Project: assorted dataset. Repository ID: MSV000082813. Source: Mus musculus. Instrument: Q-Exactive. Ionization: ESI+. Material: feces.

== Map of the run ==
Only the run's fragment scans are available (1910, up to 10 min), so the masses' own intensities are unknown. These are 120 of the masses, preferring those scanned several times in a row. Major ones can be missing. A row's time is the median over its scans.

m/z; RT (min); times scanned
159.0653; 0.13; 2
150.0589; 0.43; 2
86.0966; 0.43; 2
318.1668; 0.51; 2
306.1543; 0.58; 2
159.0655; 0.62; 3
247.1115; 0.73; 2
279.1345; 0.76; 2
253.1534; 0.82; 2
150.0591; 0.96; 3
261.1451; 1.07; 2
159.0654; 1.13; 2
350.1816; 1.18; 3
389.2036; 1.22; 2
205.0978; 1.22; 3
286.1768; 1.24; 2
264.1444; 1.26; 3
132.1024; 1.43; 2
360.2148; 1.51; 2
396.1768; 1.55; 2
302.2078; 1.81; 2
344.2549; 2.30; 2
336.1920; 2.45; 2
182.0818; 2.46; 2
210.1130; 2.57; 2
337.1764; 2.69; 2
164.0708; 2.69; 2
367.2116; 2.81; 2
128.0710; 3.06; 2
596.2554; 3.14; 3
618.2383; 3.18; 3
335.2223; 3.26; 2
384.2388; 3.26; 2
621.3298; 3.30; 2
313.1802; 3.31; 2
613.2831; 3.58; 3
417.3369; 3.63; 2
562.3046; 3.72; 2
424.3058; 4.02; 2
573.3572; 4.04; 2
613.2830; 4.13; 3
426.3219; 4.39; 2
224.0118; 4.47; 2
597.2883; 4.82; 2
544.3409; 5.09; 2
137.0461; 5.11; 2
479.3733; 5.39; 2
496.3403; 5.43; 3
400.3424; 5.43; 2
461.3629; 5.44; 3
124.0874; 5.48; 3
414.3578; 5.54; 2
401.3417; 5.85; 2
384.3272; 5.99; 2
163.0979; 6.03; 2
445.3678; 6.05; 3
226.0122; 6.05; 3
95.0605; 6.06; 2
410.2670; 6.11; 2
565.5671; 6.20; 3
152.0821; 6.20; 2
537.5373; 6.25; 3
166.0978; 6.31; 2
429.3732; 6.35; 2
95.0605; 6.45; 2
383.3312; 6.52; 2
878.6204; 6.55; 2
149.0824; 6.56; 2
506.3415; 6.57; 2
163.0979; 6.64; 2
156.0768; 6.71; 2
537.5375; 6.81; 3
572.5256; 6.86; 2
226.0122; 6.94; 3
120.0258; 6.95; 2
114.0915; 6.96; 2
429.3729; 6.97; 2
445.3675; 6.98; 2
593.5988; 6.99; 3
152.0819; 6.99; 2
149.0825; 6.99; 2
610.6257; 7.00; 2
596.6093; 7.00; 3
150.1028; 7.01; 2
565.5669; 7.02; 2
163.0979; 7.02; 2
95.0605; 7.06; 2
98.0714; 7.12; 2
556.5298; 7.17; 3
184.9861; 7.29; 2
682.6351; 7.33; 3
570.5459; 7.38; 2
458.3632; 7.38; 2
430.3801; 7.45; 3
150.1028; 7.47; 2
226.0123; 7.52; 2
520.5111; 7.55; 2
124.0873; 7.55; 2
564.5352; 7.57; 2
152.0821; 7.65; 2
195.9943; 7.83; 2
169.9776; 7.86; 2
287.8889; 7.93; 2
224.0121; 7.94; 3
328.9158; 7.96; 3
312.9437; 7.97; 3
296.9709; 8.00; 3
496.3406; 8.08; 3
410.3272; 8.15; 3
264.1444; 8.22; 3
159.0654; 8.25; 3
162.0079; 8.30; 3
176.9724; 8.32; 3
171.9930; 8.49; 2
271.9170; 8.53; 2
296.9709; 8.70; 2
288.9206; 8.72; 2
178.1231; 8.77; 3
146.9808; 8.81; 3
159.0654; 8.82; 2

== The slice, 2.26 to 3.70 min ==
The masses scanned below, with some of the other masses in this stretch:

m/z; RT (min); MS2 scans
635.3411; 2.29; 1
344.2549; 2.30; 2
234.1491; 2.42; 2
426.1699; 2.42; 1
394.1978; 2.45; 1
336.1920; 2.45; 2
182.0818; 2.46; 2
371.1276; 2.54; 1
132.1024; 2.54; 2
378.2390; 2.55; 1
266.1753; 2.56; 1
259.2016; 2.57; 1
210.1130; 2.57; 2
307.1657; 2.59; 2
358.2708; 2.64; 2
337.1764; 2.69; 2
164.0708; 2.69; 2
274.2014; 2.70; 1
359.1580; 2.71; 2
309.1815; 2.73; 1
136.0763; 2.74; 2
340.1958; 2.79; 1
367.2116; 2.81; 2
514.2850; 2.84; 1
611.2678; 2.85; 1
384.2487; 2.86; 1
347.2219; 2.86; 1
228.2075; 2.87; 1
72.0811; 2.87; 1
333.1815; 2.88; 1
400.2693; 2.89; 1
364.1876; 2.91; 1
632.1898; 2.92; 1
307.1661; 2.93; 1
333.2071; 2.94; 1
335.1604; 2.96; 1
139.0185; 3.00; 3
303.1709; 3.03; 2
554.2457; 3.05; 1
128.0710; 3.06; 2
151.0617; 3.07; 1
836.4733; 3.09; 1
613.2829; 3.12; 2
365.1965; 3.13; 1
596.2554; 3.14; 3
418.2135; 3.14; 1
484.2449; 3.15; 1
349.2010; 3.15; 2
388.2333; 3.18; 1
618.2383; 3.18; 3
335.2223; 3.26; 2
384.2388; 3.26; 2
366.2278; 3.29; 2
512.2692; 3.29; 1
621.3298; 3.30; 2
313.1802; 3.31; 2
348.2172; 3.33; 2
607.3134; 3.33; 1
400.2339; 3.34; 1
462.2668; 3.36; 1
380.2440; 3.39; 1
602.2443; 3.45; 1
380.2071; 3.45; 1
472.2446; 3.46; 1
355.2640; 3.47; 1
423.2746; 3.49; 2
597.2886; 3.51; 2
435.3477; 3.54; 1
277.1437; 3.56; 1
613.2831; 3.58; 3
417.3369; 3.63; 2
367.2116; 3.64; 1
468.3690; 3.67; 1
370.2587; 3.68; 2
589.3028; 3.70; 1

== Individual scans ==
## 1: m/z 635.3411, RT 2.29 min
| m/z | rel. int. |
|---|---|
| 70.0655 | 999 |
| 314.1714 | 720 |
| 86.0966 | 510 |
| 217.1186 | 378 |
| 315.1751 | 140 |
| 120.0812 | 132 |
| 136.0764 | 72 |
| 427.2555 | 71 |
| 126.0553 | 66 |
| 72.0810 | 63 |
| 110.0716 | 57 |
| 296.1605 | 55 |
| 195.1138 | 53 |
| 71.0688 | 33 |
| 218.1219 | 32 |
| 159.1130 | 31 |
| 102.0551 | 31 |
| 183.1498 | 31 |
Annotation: C30H47N6O9+; most likely C30H46N6O9 as [M+H]+. No structure assigned. Estimated probability 0.76.
Peak formulas, by exact mass: 70.0655 C4H8N+ | 72.0810 C4H10N+ | 86.0966 C5H12N+ | 110.0716 C5H8N3+ | 120.0812 C8H10N+ | 126.0553 C6H8NO2+ | 136.0764 C8H10NO+ | 195.1138 C10H15N2O2+ | 217.1186 C9H17N2O4+ | 296.1605 C14H22N3O4+ | 314.1714 C14H24N3O5+ | 427.2555 C20H35N4O6+
Ranked candidates for C30H46N6O9 [M+H]+: CC(C)CC(NC(=O)C1CCCN1C(=O)C1CCC(=O)N1)C(=O)N1CCCC1C(=O)N1CCCC1C(=O)NC(C(=O)O)C(C)O (in silico) (0.12) | other (0.88)

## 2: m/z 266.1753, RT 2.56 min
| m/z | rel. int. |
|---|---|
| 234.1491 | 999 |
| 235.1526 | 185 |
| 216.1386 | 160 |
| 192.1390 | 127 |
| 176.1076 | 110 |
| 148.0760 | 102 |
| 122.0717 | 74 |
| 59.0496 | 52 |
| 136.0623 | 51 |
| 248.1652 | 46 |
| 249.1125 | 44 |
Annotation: Composition C15H24NO3+; not identified further. Estimated probability 0.97.
Peak formulas, by exact mass: 59.0496 C3H7O+ | 148.0760 C9H10NO+ loss of C6H14O2 | 176.1076 C11H14NO+ loss of C4H10O2 | 192.1390 C12H18NO+ loss of C3H6O2 | 216.1386 C14H18NO+ | 234.1491 C14H20NO2+ loss of CH4O | 248.1652 C15H22NO2+ loss of H2O

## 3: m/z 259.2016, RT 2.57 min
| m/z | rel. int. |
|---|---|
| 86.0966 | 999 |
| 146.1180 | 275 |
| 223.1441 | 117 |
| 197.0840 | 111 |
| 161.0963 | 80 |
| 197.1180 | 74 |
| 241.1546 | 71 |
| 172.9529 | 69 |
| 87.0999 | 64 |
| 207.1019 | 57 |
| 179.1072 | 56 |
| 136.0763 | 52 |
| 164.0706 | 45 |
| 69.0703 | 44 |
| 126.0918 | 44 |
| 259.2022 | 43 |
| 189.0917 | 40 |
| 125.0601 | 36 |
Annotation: C13H27N2O3+; most likely C13H26N2O3 as [M+H]+. No structure assigned. Estimated probability 0.95. Class: Carboxylic acids and derivatives.
Peak formulas, by exact mass: 69.0703 C5H9+ loss of C8H18N2O3 | 86.0966 C5H12N+ loss of C8H15NO3 | 126.0918 C7H12NO+ loss of C6H15NO2 | 136.0763 C8H10NO+ | 146.1180 C7H16NO2+ loss of C6H11NO | 259.2022 precursor

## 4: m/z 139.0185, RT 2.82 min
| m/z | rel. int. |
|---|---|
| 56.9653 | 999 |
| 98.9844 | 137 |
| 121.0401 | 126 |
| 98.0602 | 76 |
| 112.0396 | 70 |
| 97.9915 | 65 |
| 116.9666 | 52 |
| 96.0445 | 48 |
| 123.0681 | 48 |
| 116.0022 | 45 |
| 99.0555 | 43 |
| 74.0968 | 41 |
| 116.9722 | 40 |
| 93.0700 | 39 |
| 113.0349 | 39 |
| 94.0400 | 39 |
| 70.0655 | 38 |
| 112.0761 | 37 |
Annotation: Reads as inorganic or metal-containing ion. A better scan would help confirm this. Estimated probability 0.75.

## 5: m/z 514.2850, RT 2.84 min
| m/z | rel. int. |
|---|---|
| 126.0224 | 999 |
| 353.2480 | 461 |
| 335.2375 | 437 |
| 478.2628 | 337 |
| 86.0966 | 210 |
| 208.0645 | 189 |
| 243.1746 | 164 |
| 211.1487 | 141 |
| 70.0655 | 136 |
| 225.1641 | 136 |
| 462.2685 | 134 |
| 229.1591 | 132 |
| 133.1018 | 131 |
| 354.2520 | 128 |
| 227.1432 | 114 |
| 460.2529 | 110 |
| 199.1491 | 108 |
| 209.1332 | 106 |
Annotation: Tentatively 7-oxo-taurodeoxycholate, CC(CCC(=O)NCCS(=O)(=O)O)C1CCC2C3C(=O)CC4CC(O)CCC4(C)C3CC(O)C12C (C26H43NO7S, [M+H]+). Estimated probability 0.62. Class: Steroids and steroid derivatives.
Peak formulas, by exact mass: 70.0655 C4H8N+ | 86.0966 C5H12N+ | 126.0224 C2H8NO3S+ | 133.1018 C10H13+ | 199.1491 C15H19+ | 208.0645 C7H14NO4S+ | 209.1332 C16H17+ | 211.1487 C16H19+ | 225.1641 C17H21+ | 227.1432 C16H19O+ | 229.1591 C16H21O+ | 243.1746 C17H23O+ | 335.2375 C24H31O+ | 353.2480 C24H33O2+ | 460.2529 C26H38NO4S+ loss of 3 H2O | 478.2628 C26H40NO5S+ loss of 2 H2O
Ranked candidates for C26H43NO7S [M+H]+: 7-oxo-taurodeoxycholate, CC(CCC(=O)NCCS(=O)(=O)O)C1CCC2C3C(=O)CC4CC(O)CCC4(C)C3CC(O)C12C (0.62) | other (0.38)

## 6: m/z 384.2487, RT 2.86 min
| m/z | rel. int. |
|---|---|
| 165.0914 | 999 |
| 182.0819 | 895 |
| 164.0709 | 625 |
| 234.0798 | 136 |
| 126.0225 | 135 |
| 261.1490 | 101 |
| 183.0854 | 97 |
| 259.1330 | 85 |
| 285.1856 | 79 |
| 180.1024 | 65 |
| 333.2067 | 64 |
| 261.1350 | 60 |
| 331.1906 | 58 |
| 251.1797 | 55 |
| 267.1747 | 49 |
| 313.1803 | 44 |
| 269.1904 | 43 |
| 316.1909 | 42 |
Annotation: Candidate ion formulas, none certain: C19H34N3O5+, score 0.09.

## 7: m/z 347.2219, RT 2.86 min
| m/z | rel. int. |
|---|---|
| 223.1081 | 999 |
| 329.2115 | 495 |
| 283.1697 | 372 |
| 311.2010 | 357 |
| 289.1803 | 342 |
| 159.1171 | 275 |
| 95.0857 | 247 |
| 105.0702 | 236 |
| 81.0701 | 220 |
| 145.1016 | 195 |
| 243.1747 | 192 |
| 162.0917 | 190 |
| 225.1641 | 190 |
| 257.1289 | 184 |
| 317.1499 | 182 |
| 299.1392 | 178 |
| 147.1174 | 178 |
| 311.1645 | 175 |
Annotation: C21H31O4+; most likely C21H30O4 as [M+H]+. No structure assigned. Estimated probability 0.85.
Peak formulas, by exact mass: 81.0701 C6H9+ | 95.0857 C7H11+ | 105.0702 C8H9+ | 145.1016 C11H13+ | 147.1174 C11H15+ | 159.1171 C12H15+ loss of C9H16O4 | 225.1641 C17H21+ loss of C4H10O4 | 243.1747 C17H23O+ loss of C4H8O3 | 283.1697 C19H23O2+ | 289.1803 C18H25O3+ loss of C3H6O | 311.2010 C21H27O2+ loss of 2 H2O | 329.2115 C21H29O3+ loss of H2O
Ranked candidates for C21H30O4 [M+H]+: CC12CCC(O)CC1=CCC1C2CCC2(C)C3C4COC12OC3CO4 (0.15) | CC1OC(=O)C23CCC4C(CC=C5CC(O)CCC54C)C2(O)CCC13 (0.07) | CC12CCC(O)CC1=CCC1C2CCC2(C)C1CC1OC12C(=O)CO (0.06) | CC12OCC34C(O)CC5C(CC=C6CC(O)CCC65C)C3(CCC14)O2 (0.03) | other (0.69)

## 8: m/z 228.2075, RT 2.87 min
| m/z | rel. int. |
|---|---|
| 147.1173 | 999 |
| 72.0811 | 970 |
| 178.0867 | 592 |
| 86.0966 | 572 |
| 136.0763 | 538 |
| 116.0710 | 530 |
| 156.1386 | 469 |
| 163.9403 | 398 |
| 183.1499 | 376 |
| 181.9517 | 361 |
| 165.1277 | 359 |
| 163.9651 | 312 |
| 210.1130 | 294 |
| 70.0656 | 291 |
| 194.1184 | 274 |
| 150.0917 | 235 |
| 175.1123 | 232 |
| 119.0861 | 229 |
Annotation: Ion formula probably C12H26N3O+. This spectrum alone may not be enough to confirm it. Some main peaks are unassigned, so the spectrum may be mixed.

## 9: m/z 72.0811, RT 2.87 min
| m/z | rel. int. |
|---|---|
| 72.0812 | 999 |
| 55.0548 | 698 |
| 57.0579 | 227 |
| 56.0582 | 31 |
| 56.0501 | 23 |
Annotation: Ion formula probably C4H10N+. Estimated probability 0.87.
Peak formulas, by exact mass: 55.0548 C4H7+ loss of NH3 | 72.0812 precursor

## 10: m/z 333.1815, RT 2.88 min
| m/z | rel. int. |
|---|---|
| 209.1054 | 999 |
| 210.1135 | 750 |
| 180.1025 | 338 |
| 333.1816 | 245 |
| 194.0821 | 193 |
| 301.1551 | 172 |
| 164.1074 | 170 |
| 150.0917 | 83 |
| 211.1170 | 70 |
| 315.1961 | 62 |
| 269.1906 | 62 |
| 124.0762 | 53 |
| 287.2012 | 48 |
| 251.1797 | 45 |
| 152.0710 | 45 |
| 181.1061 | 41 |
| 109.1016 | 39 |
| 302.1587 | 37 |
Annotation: Ion formula probably C18H25N2O4+. Estimated probability 0.52.
Peak formulas, by exact mass: 124.0762 C7H10NO+ | 150.0917 C9H12NO+ loss of C9H13NO3 | 152.0710 C8H10NO2+ loss of C10H15NO2 | 164.1074 C10H14NO+ loss of C8H11NO3 | 180.1025 C10H14NO2+ loss of C8H11NO2 | 194.0821 C10H12NO3+ loss of C8H13NO | 209.1054 C11H15NO3+• | 210.1135 C11H16NO3+ loss of C7H9NO | 301.1551 C17H21N2O3+ loss of CH4O | 333.1816 precursor

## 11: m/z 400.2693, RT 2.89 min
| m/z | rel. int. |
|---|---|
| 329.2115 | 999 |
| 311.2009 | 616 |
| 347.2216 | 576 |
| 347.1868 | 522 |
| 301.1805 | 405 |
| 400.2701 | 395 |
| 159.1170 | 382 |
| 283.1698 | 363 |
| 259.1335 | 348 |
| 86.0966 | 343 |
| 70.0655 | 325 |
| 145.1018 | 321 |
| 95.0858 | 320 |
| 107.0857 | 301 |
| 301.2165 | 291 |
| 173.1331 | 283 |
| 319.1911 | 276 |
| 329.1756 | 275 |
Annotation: Ion formula probably C21H38NO6+. Estimated probability 0.88.
Peak formulas, by exact mass: 95.0858 C7H11+ | 107.0857 C8H11+ | 145.1018 C11H13+ | 159.1170 C12H15+ | 173.1331 C13H17+ | 283.1698 C19H23O2+ | 301.1805 C19H25O3+ | 301.2165 C20H29O2+ | 311.2009 C21H27O2+ | 319.1911 C19H27O4+ | 329.2115 C21H29O3+ | 347.2216 C21H31O4+ loss of 2 H2O + NH3 | 400.2701 precursor

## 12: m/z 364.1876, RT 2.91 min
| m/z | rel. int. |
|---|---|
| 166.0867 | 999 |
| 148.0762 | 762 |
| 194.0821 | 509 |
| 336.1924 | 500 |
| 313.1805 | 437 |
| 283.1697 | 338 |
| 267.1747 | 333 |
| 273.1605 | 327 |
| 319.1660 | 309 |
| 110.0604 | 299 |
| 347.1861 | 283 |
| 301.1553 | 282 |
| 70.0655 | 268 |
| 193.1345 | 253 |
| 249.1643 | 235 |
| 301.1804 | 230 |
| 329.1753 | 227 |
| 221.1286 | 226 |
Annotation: Ion formula probably C18H26N3O5+. This spectrum alone may not be enough to confirm it. Estimated probability 0.66.
Peak formulas, by exact mass: 70.0655 C4H8N+ | 110.0604 C6H8NO+ | 148.0762 C9H10NO+ | 166.0867 C9H12NO2+ loss of C9H14N2O3 | 193.1345 C11H17N2O+ loss of C7H9NO4 | 194.0821 C10H12NO3+ loss of C8H14N2O2 | 221.1286 C12H17N2O2+ loss of C6H9NO3 | 267.1747 C17H21N3+• | 273.1605 C16H21N2O2+ loss of C2H5NO3 | 283.1697 C17H21N3O+• | 301.1553 C17H21N2O3+ loss of CH5NO2 | 301.1804 C17H23N3O2+• | 319.1660 C17H23N2O4+ loss of CH3NO | 329.1753 C18H23N3O3+• | 336.1924 C17H26N3O4+ loss of CO | 347.1861 C18H25N3O4+•
Ranked candidates for C18H25N3O5 [M+H]+: Libenzapril, NCCCCC(NC1CCc2ccccc2N(CC(=O)O)C1=O)C(=O)O (0.12) | other (0.88)

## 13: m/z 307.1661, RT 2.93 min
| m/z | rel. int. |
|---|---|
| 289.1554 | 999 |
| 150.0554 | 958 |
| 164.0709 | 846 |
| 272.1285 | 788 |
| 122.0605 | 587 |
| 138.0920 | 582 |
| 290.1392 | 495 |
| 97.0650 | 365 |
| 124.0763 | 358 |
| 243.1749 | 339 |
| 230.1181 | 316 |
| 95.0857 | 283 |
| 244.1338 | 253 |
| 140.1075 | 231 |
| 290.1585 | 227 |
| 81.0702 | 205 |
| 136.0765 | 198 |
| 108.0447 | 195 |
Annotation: Composition C16H23N2O4+; not identified further. Estimated probability 0.98.
Peak formulas, by exact mass: 81.0702 C6H9+ | 95.0857 C7H11+ | 97.0650 C6H9O+ | 108.0447 C6H6NO+ loss of C10H17NO3 | 122.0605 C7H8NO+ loss of C9H15NO3 | 124.0763 C7H10NO+ loss of C9H13NO3 | 136.0765 C8H10NO+ loss of C8H13NO3 | 138.0920 C8H12NO+ loss of C8H11NO3 | 140.1075 C8H14NO+ loss of C8H9NO3 | 150.0554 C8H8NO2+ loss of C8H15NO2 | 164.0709 C9H10NO2+ loss of C7H13NO2 | 230.1181 C14H16NO2+ loss of C2H7NO2 | 244.1338 C15H18NO2+ loss of CH5NO2 | 272.1285 C16H18NO3+ loss of H2O + NH3 | 289.1554 C16H21N2O3+ loss of H2O | 290.1392 C16H20NO4+ loss of NH3

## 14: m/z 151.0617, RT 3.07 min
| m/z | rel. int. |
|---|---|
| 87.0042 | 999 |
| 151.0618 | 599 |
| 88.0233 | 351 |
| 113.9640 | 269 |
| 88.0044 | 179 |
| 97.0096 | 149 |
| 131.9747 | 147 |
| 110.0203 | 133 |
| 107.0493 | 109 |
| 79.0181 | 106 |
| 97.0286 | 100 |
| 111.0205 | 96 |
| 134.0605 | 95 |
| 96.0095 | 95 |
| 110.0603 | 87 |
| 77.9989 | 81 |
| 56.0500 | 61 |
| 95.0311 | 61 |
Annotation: Ion formula probably C5H12NO2S+. The selected precursor is its M+1 isotope peak.

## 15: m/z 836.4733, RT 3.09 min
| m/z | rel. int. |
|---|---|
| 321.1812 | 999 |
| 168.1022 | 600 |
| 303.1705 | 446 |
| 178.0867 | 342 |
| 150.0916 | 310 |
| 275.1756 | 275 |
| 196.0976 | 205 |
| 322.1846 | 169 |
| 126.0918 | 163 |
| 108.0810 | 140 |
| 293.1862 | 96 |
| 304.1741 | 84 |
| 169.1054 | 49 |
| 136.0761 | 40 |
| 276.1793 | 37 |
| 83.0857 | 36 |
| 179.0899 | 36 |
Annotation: By mass alone: 150.0916 C9H12NO+, 126.0918 C7H12NO+, 108.0810 C7H10N+.

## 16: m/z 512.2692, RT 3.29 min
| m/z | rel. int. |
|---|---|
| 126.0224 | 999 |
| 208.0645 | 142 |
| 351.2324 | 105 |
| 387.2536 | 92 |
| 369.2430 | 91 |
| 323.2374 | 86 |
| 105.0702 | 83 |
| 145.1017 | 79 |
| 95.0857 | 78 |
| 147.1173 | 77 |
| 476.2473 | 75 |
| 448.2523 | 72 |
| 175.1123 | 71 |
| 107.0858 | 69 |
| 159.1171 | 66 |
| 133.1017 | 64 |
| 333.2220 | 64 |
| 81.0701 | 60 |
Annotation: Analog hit: (((3a,4b,7a)-3,4,7-trihydroxy-24-oxocholan-24-yl)amino)ethanesulfonic acid | CC(CCC(=O)NCCS(=O)(=O)O)C1CCC2C3C(O)CC4C(O)C(O)CCC4(C)C3CCC12C | [M+H-2H2O]+ | delta +31.9898 | +O2. That gives C26H42NO7S+. Suggests two more oxygens. The link is tentative.
Peak formulas, by exact mass: 81.0701 C6H9+ | 95.0857 C7H11+ | 105.0702 C8H9+ | 107.0858 C8H11+ | 126.0224 C2H8NO3S+ | 133.1017 C10H13+ | 145.1017 C11H13+ | 147.1173 C11H15+ | 159.1171 C12H15+ | 175.1123 C12H15O+ | 208.0645 C7H14NO4S+ | 351.2324 C24H31O2+ | 369.2430 C24H33O3+

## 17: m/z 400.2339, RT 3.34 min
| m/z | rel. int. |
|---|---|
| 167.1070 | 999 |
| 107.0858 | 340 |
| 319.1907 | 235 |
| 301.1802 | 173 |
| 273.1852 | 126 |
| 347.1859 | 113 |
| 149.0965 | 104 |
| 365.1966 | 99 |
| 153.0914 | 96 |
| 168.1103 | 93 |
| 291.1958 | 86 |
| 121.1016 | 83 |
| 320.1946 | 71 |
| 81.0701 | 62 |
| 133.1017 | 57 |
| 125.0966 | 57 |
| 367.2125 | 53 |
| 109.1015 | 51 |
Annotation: C20H34NO7+; most likely C20H30O7 as [M+NH4]+. No structure assigned. Estimated probability 0.92.
Peak formulas, by exact mass: 81.0701 C6H9+ | 107.0858 C8H11+ | 109.1015 C8H13+ | 121.1016 C9H13+ | 125.0966 C8H13O+ | 133.1017 C10H13+ | 149.0965 C10H13O+ | 153.0914 C9H13O2+ | 167.1070 C10H15O2+ | 273.1852 C18H25O2+ | 291.1958 C18H27O3+ loss of C2H7NO4 | 301.1802 C19H25O3+ | 319.1907 C19H27O4+ | 347.1859 C20H27O5+ loss of 2 H2O + NH3 | 365.1966 C20H29O6+ loss of H2O + NH3

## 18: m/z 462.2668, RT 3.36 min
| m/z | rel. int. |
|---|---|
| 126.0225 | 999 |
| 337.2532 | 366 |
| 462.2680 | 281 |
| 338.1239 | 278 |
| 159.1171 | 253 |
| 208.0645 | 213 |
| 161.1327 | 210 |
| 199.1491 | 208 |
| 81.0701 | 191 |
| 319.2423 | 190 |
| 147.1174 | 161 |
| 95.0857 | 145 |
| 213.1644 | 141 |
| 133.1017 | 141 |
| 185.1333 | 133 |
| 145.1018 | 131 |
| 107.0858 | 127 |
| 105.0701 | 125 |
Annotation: Level 3: related to the [M+H-2H2O]+ ion of (((7a,12b)-7,12-dihydroxy-24-oxocholan-24-yl)amino)ethanesulfonic acid, CC(CCC(=O)NCCS(=O)(=O)O)C1CCC2C3C(O)CC4CCCCC4(C)C3CC(O)C12C, with -H2 (-2.0157 Da). That gives C26H40NO4S+. Treat the relationship as a lead only.
Peak formulas, by exact mass: 81.0701 C6H9+ | 95.0857 C7H11+ | 105.0701 C8H9+ | 107.0858 C8H11+ | 126.0225 C2H8NO3S+ | 133.1017 C10H13+ | 145.1018 C11H13+ | 147.1174 C11H15+ | 159.1171 C12H15+ | 161.1327 C12H17+ | 185.1333 C14H17+ | 199.1491 C15H19+ | 208.0645 C7H14NO4S+ | 213.1644 C16H21+ | 319.2423 C24H31+ | 337.2532 C24H33O+ loss of C2H7NO3S | 462.2680 precursor

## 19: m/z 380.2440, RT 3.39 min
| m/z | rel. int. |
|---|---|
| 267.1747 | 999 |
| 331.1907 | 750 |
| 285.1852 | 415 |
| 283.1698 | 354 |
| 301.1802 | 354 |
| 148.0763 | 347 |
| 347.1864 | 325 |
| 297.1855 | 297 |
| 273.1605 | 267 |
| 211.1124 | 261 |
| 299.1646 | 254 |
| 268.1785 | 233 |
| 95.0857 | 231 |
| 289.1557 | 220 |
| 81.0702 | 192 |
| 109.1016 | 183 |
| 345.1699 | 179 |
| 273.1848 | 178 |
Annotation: Composition C21H34NO5+; not identified further. Estimated probability 0.97.
Peak formulas, by exact mass: 81.0702 C6H9+ | 95.0857 C7H11+ | 109.1016 C8H13+ | 267.1747 C19H23O+ | 273.1848 C18H25O2+ loss of C3H9NO3 | 283.1698 C19H23O2+ | 285.1852 C19H25O2+ | 297.1855 C20H25O2+ | 299.1646 C19H23O3+ | 301.1802 C19H25O3+ | 331.1907 C20H27O4+

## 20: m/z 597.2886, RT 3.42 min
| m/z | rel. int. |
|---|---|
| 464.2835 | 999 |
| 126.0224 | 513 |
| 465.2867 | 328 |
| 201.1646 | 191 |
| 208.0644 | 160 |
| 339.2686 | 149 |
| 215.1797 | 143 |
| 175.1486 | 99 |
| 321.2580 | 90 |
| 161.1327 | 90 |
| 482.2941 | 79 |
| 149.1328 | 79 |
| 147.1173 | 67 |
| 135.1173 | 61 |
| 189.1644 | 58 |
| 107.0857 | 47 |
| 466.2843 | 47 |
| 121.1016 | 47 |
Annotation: Taurochenodeoxycholic acid 3-sulfate, CC(CCC(=O)NCCS(=O)(=O)O)C1CCC2C3C(O)CC4CC(OS(=O)(=O)O)CCC4(C)C3CCC12C or a close isomer (C26H45NO9S2, [M+NH4]+). Estimated probability 0.91. Class: Steroids and steroid derivatives.
Peak formulas, by exact mass: 107.0857 C8H11+ | 121.1016 C9H13+ | 126.0224 C2H8NO3S+ | 135.1173 C10H15+ | 147.1173 C11H15+ | 149.1328 C11H17+ | 161.1327 C12H17+ | 175.1486 C13H19+ | 189.1644 C14H21+ | 201.1646 C15H21+ | 208.0644 C7H14NO4S+ | 215.1797 C16H23+ | 339.2686 C24H35O+ | 466.2843 C22H44NO7S+ loss of C4H5NO2S
Ranked candidates for C26H45NO9S2 [M+NH4]+: Taurochenodeoxycholic acid 3-sulfate, CC(CCC(=O)NCCS(=O)(=O)O)C1CCC2C3C(O)CC4CC(OS(=O)(=O)O)CCC4(C)C3CCC12C (0.38) | Taurochenodeoxycholic acid 7-sulfate, CC(CCC(=O)NCCS(=O)(=O)O)C1CCC2C3C(OS(=O)(=O)O)CC4CC(O)CCC4(C)C3CCC12C (0.12) | taurodeoxycholic acid 3-sulfate, CC(CCC(=O)NCCS(=O)(=O)O)C1CCC2C3CCC4CC(OS(=O)(=O)O)CCC4(C)C3CC(O)C12C (0.09) | other (0.41)

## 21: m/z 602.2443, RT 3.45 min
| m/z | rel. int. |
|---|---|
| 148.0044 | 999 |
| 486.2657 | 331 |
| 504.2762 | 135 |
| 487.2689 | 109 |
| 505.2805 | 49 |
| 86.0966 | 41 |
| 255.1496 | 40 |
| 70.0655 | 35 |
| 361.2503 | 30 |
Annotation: Elutes with scan 20, and together they fit one molecule, C26H45NO9S2, as [M+NH4]+ there and [M+Na]+ here. Going by this scan only: taurodeoxycholic acid 3-sulfate, CC(CCC(=O)NCCS(=O)(=O)O)C1CCC2C3CCC4CC(OS(=O)(=O)O)CCC4(C)C3CC(O)C12C or a close isomer (C26H45NO9S2, [M+Na]+). Estimated probability 0.96. Class: Steroids and steroid derivatives.
Peak formulas, by exact mass: 86.0966 C5H12N+ | 148.0044 C2H7NNaO3S+ | 504.2762 C26H43NNaO5S+ loss of H2O4S
Ranked candidates for C26H45NO9S2 [M+Na]+: taurodeoxycholic acid 3-sulfate, CC(CCC(=O)NCCS(=O)(=O)O)C1CCC2C3CCC4CC(OS(=O)(=O)O)CCC4(C)C3CC(O)C12C (0.35) | Taurochenodeoxycholic acid 3-sulfate, CC(CCC(=O)NCCS(=O)(=O)O)C1CCC2C3C(O)CC4CC(OS(=O)(=O)O)CCC4(C)C3CCC12C (0.08) | Taurochenodeoxycholic acid 7-sulfate, CC(CCC(=O)NCCS(=O)(=O)O)C1CCC2C3C(OS(=O)(=O)O)CC4CC(O)CCC4(C)C3CCC12C (0.05) | other (0.52)

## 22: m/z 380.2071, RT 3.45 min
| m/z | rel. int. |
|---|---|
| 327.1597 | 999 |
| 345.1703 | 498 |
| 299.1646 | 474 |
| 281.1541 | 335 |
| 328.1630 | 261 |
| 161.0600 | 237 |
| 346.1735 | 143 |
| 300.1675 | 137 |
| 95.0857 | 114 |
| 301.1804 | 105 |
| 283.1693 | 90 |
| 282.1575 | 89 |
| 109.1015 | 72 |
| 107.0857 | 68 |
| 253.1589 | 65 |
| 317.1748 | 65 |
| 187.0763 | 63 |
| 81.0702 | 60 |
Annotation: C20H30NO6+; most likely C20H26O6 as [M+NH4]+. No structure assigned. Estimated probability 0.97.
Peak formulas, by exact mass: 81.0702 C6H9+ | 95.0857 C7H11+ | 107.0857 C8H11+ | 109.1015 C8H13+ | 161.0600 C10H9O2+ | 187.0763 C12H11O2+ loss of C8H19NO4 | 253.1589 C18H21O+ | 281.1541 C19H21O2+ | 283.1693 C19H23O2+ | 299.1646 C19H23O3+ | 301.1804 C19H25O3+ loss of CH5NO3 | 317.1748 C19H25O4+ loss of CH5NO2 | 327.1597 C20H23O4+ loss of 2 H2O + NH3 | 345.1703 C20H25O5+ loss of H2O + NH3

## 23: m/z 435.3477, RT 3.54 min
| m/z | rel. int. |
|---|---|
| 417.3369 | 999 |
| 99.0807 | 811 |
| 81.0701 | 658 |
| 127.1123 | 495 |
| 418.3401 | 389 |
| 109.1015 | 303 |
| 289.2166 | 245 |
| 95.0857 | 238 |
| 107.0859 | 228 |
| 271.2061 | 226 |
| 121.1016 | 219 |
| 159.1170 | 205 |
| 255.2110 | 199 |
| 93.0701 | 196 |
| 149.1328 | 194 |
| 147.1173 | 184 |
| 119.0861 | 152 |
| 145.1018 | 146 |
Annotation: Composition C27H47O4+; not identified further. Estimated probability 1.00. Class: Steroids and steroid derivatives.
Peak formulas, by exact mass: 81.0701 C6H9+ | 93.0701 C7H9+ | 95.0857 C7H11+ | 99.0807 C6H11O+ | 107.0859 C8H11+ | 109.1015 C8H13+ | 119.0861 C9H11+ | 121.1016 C9H13+ | 127.1123 C8H15O+ | 145.1018 C11H13+ | 147.1173 C11H15+ | 149.1328 C11H17+ | 159.1170 C12H15+ | 289.2166 C19H29O2+ loss of C8H18O2 | 417.3369 C27H45O3+ loss of H2O

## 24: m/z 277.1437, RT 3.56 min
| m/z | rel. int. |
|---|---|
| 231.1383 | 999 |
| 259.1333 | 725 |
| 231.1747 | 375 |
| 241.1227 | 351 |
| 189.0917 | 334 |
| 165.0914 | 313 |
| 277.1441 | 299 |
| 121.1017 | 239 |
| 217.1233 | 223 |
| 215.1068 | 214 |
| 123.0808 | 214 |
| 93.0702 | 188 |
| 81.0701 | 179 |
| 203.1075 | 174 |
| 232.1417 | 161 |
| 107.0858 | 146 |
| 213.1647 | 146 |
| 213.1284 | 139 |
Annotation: Composition C16H21O4+; not identified further. Estimated probability 0.99.
Peak formulas, by exact mass: 81.0701 C6H9+ loss of C10H12O4 | 93.0702 C7H9+ loss of C9H12O4 | 107.0858 C8H11+ loss of C8H10O4 | 121.1017 C9H13+ loss of C7H8O4 | 123.0808 C8H11O+ loss of C8H10O3 | 165.0914 C10H13O2+ loss of C6H8O2 | 189.0917 C12H13O2+ loss of C4H8O2 | 203.1075 C13H15O2+ loss of C3H6O2 | 213.1284 C15H17O+ loss of CH2O2 + H2O | 215.1068 C14H15O2+ loss of C2H6O2 | 217.1233 C14H17O2+ loss of C2H4O2 | 231.1383 C15H19O2+ loss of CH2O2 | 241.1227 C16H17O2+ loss of 2 H2O | 259.1333 C16H19O3+ loss of H2O | 277.1441 precursor
Ranked candidates: CC1=C(C)C(=O)C(CCC2(C)CCC(=O)O2)=C(C)C1=O as [M+H]+ (0.17) | Tocopheronic acid, CC1=C(C)C(=O)C(CCC(C)(O)CCC(=O)O)=C(C)C1=O as [M+H-H2O]+ (0.11) | CC(=CCC1=C(C)C(=O)C(C)=C(C)C1=O)CCC(=O)O as [M+H]+ (0.09) | other (0.63)

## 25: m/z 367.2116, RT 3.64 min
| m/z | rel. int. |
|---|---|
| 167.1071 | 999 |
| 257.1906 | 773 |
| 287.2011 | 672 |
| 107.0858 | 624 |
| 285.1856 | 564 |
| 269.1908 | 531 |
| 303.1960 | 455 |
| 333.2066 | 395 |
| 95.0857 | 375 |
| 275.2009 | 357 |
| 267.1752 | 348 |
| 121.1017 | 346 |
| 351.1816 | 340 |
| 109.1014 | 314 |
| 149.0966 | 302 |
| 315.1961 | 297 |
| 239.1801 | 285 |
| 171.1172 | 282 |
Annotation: Composition C20H31O6+; not identified further. Estimated probability 0.99.
Peak formulas, by exact mass: 95.0857 C7H11+ | 107.0858 C8H11+ | 109.1014 C8H13+ | 121.1017 C9H13+ | 149.0966 C10H13O+ | 167.1071 C10H15O2+ | 171.1172 C13H15+ loss of C7H16O6 | 239.1801 C18H23+ | 257.1906 C18H25O+ loss of C2H6O5 | 267.1752 C19H23O+ | 269.1908 C19H25O+ | 275.2009 C18H27O2+ loss of C2H4O4 | 285.1856 C19H25O2+ | 287.2011 C19H27O2+ loss of CH4O4 | 303.1960 C19H27O3+ loss of CH2O2 + H2O | 351.1816 C19H27O6+ loss of CH4

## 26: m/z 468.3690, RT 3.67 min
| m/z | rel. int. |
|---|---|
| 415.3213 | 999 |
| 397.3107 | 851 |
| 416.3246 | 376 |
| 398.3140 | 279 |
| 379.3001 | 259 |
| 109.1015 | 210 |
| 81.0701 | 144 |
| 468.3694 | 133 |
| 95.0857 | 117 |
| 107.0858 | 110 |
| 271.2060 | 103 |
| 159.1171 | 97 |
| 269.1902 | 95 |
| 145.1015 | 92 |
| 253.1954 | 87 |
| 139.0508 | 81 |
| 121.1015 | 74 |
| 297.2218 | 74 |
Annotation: trihydroxycholestanoic acid, CC(CCCC(C)C1CCC2C3C(O)CC4CC(O)CCC4(C)C3CC(O)C12C)C(=O)O or a close isomer (C27H46O5, [M+NH4]+). Estimated probability 0.93. Class: Steroids and steroid derivatives.
Peak formulas, by exact mass: 81.0701 C6H9+ | 95.0857 C7H11+ | 107.0858 C8H11+ | 109.1015 C8H13+ | 121.1015 C9H13+ | 145.1015 C11H13+ | 159.1171 C12H15+ | 253.1954 C19H25+ | 379.3001 C27H39O+ | 397.3107 C27H41O2+ | 415.3213 C27H43O3+ loss of 2 H2O + NH3 | 468.3694 precursor
Ranked candidates for C27H46O5 [M+NH4]+: trihydroxycholestanoic acid, CC(CCCC(C)C1CCC2C3C(O)CC4CC(O)CCC4(C)C3CC(O)C12C)C(=O)O (0.37) | CC(CCCC(C)C1CC(O)C2C3C(O)CC4CC(O)CCC4(C)C3CCC12C)C(=O)O (0.03) | other (0.60)

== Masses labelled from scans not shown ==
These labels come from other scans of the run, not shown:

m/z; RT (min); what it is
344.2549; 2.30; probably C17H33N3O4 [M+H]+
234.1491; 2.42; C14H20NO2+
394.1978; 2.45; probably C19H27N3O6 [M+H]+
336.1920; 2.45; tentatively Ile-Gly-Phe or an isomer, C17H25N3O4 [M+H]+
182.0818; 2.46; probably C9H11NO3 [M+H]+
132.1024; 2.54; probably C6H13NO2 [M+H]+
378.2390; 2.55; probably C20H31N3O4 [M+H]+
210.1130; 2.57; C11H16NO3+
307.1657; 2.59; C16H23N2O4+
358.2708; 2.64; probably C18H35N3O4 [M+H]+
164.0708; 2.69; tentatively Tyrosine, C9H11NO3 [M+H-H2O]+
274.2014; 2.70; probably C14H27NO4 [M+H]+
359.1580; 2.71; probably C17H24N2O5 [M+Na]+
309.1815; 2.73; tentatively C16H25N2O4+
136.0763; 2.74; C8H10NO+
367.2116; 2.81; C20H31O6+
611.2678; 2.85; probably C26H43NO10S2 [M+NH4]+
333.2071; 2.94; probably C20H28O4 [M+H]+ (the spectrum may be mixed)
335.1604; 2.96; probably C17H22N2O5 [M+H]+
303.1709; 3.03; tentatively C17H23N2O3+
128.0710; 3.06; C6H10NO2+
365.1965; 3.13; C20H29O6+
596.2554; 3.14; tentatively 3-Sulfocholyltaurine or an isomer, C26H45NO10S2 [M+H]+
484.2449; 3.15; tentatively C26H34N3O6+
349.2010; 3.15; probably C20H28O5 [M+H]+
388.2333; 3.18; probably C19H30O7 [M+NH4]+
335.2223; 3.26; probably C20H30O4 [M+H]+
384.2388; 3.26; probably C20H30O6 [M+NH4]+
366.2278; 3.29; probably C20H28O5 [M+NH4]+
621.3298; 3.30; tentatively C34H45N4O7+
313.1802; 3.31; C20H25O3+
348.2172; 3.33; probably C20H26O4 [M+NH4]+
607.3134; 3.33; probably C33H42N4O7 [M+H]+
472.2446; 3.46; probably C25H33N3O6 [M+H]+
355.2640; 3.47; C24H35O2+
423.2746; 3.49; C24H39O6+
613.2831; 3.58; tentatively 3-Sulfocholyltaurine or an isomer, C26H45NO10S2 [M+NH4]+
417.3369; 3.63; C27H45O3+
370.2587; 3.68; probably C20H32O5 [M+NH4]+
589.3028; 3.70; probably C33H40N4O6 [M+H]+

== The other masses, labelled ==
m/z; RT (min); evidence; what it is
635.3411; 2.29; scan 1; probably C30H46N6O9 [M+H]+
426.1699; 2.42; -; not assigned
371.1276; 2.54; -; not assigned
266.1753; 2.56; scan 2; C15H24NO3+
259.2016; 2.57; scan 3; probably C13H26N2O3 [M+H]+
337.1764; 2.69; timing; probably [M+H]+ of the molecule that gives 359.1580 (C17H24N2O5)
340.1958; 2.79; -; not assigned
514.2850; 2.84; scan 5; tentatively 7-oxo-taurodeoxycholate, C26H43NO7S [M+H]+
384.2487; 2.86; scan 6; not assigned
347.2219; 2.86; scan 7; probably C21H30O4 [M+H]+
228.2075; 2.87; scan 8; tentatively C12H26N3O+ (the spectrum may be mixed)
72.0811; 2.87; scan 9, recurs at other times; tentatively C4H10N+ (perhaps background, or a peak's tail)
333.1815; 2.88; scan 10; tentatively C18H25N2O4+
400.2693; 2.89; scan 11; tentatively C21H38NO6+
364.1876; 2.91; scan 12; tentatively C18H26N3O5+
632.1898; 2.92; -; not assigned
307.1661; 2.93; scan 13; C16H23N2O4+
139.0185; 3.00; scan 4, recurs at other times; probably an inorganic or metal-containing ion (perhaps background, or a peak's tail)
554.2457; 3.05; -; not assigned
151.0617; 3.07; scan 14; perhaps an isotope peak of C5H12NO2S+
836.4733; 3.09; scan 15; not assigned
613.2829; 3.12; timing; probably [M+NH4]+ of the molecule that gives 596.2554 (tentatively 3-Sulfocholyltaurine or an isomer)
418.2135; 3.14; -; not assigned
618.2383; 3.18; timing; probably [M+Na]+ of the molecule that gives 596.2554 (tentatively 3-Sulfocholyltaurine or an isomer)
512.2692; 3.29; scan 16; C26H42NO7S+
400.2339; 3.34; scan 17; probably C20H30O7 [M+NH4]+
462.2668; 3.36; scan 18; C26H40NO4S+
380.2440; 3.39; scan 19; C21H34NO5+
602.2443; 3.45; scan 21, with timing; taurodeoxycholic acid 3-sulfate or an isomer, C26H45NO9S2 [M+Na]+, though it may just be [M+Na]+ of the molecule that gives 597.2886 (Taurochenodeoxycholic acid 3-sulfate or an isomer)
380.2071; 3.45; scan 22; probably C20H26O6 [M+NH4]+
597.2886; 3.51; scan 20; Taurochenodeoxycholic acid 3-sulfate or an isomer, C26H45NO9S2 [M+NH4]+
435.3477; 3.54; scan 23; C27H47O4+
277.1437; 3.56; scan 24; C16H21O4+
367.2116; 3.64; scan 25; C20H31O6+
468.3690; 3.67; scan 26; trihydroxycholestanoic acid or an isomer, C27H46O5 [M+NH4]+

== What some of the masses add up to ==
- At 2.71 min, 2 masses probably come from one molecule, C17H24N2O5: 359.1580 [M+Na]+ and 337.1764 [M+H]+.
- At 3.14 min, 3 masses probably come from one molecule, tentatively 3-Sulfocholyltaurine or an isomer (C26H45NO10S2): 596.2554 [M+H]+, 618.2383 [M+Na]+ and 613.2829 [M+NH4]+.